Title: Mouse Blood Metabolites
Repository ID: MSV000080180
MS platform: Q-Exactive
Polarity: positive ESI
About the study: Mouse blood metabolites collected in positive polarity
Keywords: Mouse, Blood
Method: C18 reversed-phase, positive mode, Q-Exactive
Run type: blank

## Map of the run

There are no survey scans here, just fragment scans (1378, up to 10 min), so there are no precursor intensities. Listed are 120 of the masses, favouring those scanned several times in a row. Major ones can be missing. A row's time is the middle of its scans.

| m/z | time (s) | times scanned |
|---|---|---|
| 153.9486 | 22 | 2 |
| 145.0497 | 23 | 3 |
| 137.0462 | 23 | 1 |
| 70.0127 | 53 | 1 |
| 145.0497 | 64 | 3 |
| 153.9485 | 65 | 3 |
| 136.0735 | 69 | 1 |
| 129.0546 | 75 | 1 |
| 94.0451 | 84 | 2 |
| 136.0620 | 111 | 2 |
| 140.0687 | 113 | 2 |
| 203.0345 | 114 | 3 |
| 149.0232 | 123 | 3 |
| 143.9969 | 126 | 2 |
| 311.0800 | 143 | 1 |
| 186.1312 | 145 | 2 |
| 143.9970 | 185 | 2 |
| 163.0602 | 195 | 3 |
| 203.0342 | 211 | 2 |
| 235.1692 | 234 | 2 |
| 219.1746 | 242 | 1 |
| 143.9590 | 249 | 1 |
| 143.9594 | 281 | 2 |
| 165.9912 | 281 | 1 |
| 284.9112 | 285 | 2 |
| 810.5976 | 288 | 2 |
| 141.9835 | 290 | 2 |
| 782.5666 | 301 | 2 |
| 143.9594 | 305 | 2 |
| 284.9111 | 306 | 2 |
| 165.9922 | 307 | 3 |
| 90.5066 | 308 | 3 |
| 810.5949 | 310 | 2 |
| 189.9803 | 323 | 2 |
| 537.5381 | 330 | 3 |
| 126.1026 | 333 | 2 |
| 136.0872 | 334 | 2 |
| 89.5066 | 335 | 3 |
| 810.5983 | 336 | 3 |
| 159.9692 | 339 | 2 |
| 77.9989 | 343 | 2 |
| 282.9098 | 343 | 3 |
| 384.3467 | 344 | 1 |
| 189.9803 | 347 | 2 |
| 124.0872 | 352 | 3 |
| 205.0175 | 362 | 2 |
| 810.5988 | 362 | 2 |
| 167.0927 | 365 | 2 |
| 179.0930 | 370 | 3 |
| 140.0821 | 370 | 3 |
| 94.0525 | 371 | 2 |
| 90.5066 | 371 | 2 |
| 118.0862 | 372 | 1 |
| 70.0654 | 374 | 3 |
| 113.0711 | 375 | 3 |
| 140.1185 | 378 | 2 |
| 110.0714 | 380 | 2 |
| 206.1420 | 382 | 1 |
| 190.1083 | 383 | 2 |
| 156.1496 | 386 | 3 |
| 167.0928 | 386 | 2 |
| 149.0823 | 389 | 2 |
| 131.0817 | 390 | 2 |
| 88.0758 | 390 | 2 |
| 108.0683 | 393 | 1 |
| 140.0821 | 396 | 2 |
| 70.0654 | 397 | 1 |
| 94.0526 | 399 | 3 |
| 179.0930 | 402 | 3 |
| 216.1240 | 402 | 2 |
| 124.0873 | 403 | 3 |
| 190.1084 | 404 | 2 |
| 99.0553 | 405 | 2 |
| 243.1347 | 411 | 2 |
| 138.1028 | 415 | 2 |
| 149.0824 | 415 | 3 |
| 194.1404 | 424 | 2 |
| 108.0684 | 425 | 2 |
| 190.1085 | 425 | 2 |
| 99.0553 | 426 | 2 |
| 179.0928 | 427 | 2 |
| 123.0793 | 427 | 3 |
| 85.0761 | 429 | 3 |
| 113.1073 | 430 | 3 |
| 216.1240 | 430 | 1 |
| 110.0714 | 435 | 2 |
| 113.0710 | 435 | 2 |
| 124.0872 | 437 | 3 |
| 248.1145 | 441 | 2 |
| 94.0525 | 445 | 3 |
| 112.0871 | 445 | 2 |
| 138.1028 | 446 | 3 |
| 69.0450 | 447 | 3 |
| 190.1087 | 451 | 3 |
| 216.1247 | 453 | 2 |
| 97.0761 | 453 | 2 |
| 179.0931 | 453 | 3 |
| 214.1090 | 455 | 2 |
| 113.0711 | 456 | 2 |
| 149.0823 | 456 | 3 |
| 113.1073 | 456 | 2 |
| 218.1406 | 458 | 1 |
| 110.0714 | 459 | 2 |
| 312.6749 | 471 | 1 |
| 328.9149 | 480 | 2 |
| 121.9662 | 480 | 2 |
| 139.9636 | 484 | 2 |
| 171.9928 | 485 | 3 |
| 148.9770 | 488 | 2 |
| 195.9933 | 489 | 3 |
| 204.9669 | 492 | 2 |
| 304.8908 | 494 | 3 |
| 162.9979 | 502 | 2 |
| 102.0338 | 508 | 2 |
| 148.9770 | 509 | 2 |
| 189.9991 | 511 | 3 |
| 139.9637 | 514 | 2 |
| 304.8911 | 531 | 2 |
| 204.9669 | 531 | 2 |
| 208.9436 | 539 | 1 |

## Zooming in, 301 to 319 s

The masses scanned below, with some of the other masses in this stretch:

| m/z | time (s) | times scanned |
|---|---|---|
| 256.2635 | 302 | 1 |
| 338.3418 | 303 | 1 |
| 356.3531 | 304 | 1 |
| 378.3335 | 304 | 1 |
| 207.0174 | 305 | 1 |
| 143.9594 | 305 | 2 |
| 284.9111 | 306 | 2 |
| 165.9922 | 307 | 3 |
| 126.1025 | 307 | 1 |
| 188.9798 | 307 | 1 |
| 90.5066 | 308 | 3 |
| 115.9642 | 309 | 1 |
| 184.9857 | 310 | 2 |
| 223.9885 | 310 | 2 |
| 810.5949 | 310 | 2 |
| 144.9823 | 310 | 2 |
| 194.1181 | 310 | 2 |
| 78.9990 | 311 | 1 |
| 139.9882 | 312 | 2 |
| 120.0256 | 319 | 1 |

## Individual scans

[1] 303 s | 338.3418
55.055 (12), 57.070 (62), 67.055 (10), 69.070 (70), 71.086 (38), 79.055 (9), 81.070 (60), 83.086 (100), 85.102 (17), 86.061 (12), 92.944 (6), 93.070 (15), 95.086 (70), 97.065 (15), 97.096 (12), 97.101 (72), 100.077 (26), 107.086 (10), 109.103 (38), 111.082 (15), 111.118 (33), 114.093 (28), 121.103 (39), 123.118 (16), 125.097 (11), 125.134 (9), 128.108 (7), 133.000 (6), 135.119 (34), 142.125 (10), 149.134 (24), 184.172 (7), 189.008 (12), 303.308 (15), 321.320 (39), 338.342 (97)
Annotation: C22H44NO+; most likely C22H43NO as [M+H]+. No structure assigned.
Peak assignments:
338.342 = C22H44NO+ (precursor)
128.108 = C7H14NO+
125.134 = C9H17+
125.097 = C8H13O+
123.118 = C9H15+
114.093 = C6H12NO+
111.118 = C8H15+
111.082 = C7H11O+
107.086 = C8H11+
100.077 = C5H10NO+
97.101 = C7H13+
97.065 = C6H9O+
95.086 = C7H11+
93.070 = C7H9+
86.061 = C4H8NO+
85.102 = C6H13+
83.086 = C6H11+
81.070 = C6H9+
79.055 = C6H7+
71.086 = C5H11+
69.070 = C5H9+
67.055 = C5H7+
57.070 = C4H9+
55.055 = C4H7+

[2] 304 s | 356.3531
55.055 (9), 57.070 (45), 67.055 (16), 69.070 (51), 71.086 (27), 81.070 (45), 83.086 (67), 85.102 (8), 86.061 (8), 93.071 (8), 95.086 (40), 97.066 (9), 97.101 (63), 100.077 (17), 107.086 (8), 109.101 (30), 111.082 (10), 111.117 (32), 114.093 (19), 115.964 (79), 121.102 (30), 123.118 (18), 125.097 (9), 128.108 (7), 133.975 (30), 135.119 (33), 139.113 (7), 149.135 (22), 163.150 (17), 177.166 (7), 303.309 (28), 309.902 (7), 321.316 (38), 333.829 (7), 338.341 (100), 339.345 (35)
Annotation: C22H46NO2+; most likely C22H45NO2 as [M+H]+. No structure assigned. Likely class: Fatty Acyls.
Peak assignments:
338.341 = C22H44NO+ (H2O lost)
321.316 = C22H41O+ (H2O + NH3 lost)
139.113 = C9H15O+
128.108 = C7H14NO+
125.097 = C8H13O+
121.102 = C9H13+
111.117 = C8H15+
111.082 = C7H11O+
109.101 = C8H13+
107.086 = C8H11+
100.077 = C5H10NO+
97.101 = C7H13+
97.066 = C6H9O+
95.086 = C7H11+
93.071 = C7H9+
86.061 = C4H8NO+
85.102 = C6H13+
83.086 = C6H11+
81.070 = C6H9+
71.086 = C5H11+
69.070 = C5H9+
67.055 = C5H7+
57.070 = C4H9+
55.055 = C4H7+

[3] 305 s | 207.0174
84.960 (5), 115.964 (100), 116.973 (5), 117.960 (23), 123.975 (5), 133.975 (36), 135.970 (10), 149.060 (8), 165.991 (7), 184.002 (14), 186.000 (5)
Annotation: Likely inorganic or metal-containing ion.

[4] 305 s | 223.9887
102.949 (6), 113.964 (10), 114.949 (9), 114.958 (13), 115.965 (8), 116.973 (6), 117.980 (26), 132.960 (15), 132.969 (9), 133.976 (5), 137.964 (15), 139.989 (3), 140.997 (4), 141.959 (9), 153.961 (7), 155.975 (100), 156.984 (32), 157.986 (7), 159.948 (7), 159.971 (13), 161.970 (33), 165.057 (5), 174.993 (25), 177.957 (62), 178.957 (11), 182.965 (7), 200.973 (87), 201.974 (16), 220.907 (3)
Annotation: Likely inorganic or metal-containing ion.

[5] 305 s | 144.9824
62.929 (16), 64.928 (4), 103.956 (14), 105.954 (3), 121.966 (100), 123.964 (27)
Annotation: Likely inorganic or metal-containing ion.

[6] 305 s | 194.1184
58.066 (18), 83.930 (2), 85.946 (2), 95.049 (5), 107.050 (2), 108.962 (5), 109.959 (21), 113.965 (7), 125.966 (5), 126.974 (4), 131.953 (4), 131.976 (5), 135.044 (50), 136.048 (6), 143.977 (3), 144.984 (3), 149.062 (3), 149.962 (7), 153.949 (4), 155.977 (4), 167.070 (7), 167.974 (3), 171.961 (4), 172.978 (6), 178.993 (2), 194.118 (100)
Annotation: The ion is C11H16NO2+.
Chance of each structure for C11H16NO2 [M]+:
0.22 (4-carboxyphenyl)methyl-trimethylazanium, C[N+](C)(C)Cc1ccc(C(=O)O)cc1
0.06 (3-carboxyphenyl)methyl-trimethylazanium, C[N+](C)(C)Cc1cccc(C(=O)O)c1
0.72 none of these
Peak assignments:
194.118 = C11H16NO2+ (precursor)
135.044 = C8H7O2+ (C3H9N lost)
95.049 = C6H7O+ (C5H9NO lost)
58.066 = C3H8N+

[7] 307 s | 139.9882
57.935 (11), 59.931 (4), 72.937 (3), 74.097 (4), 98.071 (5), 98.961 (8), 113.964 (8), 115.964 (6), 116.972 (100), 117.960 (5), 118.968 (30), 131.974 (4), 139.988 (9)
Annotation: Likely inorganic or metal-containing ion.

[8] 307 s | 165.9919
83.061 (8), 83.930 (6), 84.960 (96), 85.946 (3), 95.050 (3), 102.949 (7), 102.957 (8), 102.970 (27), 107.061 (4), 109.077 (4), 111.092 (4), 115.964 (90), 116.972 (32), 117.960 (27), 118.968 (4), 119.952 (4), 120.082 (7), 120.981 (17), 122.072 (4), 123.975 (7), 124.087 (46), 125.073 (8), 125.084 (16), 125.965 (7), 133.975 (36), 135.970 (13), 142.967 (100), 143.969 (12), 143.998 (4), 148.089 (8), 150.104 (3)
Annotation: Likely inorganic or metal-containing ion. This scan alone may not settle the call.

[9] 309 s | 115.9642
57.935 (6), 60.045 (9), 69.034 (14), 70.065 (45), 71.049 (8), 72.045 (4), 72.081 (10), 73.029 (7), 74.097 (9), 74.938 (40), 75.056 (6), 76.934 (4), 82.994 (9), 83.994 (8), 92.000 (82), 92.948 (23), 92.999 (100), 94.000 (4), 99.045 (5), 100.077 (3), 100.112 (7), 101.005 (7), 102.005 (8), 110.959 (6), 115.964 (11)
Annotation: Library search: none. No formula scored well.

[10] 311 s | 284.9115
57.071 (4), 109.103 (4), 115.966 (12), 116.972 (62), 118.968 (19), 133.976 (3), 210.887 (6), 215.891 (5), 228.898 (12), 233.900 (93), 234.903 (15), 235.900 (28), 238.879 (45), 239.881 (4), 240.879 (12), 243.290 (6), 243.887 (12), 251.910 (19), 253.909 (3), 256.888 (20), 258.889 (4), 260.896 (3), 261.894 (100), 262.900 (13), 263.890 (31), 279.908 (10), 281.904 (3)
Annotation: Likely inorganic or metal-containing ion.

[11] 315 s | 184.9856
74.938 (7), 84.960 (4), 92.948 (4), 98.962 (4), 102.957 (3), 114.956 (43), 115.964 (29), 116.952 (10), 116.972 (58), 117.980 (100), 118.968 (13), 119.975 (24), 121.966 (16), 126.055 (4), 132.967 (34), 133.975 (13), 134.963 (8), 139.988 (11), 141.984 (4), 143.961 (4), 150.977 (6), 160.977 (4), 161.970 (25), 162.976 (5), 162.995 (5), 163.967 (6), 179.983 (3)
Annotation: Likely inorganic or metal-containing ion.

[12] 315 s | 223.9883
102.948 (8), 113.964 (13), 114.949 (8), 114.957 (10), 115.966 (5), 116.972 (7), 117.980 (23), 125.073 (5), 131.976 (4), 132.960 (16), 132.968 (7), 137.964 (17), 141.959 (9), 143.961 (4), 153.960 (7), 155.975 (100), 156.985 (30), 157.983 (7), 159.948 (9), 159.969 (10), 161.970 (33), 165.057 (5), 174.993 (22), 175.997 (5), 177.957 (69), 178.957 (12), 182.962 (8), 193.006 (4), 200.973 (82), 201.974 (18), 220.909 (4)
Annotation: Likely inorganic or metal-containing ion.

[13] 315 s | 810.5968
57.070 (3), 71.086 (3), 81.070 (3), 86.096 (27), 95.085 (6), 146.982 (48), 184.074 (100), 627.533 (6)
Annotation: C46H85NO8P+; most likely C46H84NO8P as [M+H]+. No structure assigned. Likely class: Glycerophospholipids.
Peak assignments:
627.533 = C41H71O4+
184.074 = C5H15NO4P+
95.085 = C7H11+
86.096 = C5H12N+

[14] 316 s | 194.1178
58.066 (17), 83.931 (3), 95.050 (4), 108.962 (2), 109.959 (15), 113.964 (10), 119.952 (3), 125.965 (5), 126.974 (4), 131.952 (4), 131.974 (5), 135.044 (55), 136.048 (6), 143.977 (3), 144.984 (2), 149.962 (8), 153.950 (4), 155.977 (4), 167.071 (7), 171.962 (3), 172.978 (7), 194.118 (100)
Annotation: The ion is C11H16NO2+.
Chance of each structure for C11H16NO2 [M]+:
0.22 (4-carboxyphenyl)methyl-trimethylazanium, C[N+](C)(C)Cc1ccc(C(=O)O)cc1
0.06 (3-carboxyphenyl)methyl-trimethylazanium, C[N+](C)(C)Cc1cccc(C(=O)O)c1
0.72 none of these
Peak assignments:
194.118 = C11H16NO2+ (precursor)
135.044 = C8H7O2+ (C3H9N lost)
95.050 = C6H7O+ (C5H9NO lost)
58.066 = C3H8N+

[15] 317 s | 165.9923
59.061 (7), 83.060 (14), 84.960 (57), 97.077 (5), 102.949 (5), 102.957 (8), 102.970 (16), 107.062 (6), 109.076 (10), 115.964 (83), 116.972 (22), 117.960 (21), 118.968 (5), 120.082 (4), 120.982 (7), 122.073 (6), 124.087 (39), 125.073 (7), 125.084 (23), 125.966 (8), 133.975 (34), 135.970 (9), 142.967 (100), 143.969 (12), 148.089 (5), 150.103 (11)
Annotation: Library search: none. No formula scored well.

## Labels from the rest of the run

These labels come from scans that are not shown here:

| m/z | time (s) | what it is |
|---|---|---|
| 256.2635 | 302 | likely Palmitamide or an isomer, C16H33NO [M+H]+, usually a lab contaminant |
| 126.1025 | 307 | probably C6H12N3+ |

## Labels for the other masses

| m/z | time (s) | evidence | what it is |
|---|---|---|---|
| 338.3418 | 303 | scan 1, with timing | probably [M+H-H2O]+ of the molecule that gives 356.3531 (C22H45NO2) |
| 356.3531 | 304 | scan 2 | probably C22H45NO2 [M+H]+ |
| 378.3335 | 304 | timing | probably [M+Na]+ of the molecule that gives 356.3531 (C22H45NO2) |
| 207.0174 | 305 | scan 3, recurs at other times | probably an inorganic or metal-containing ion (perhaps background, or a peak's tail) |
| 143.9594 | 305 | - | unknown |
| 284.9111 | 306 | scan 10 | probably an inorganic or metal-containing ion |
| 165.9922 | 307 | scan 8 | probably an inorganic or metal-containing ion |
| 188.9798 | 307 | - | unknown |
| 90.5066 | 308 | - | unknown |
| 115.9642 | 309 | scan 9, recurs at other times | unknown (perhaps background, or a peak's tail) |
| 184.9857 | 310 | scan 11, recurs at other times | probably an inorganic or metal-containing ion (perhaps background, or a peak's tail) |
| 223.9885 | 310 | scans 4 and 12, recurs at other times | probably an inorganic or metal-containing ion (perhaps background, or a peak's tail) |
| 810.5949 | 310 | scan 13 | probably C46H84NO8P [M+H]+ |
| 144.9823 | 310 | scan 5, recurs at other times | probably an inorganic or metal-containing ion (perhaps background, or a peak's tail) |
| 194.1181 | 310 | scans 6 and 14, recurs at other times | C11H16NO2+ (perhaps background, or a peak's tail) |
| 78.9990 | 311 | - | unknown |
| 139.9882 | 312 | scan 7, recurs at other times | probably an inorganic or metal-containing ion (perhaps background, or a peak's tail) |
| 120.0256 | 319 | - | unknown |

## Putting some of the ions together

- At 304 s, 3 masses probably come from one molecule, C22H45NO2: 356.3531 [M+H]+, 378.3335 [M+Na]+ and 338.3418 [M+H-H2O]+.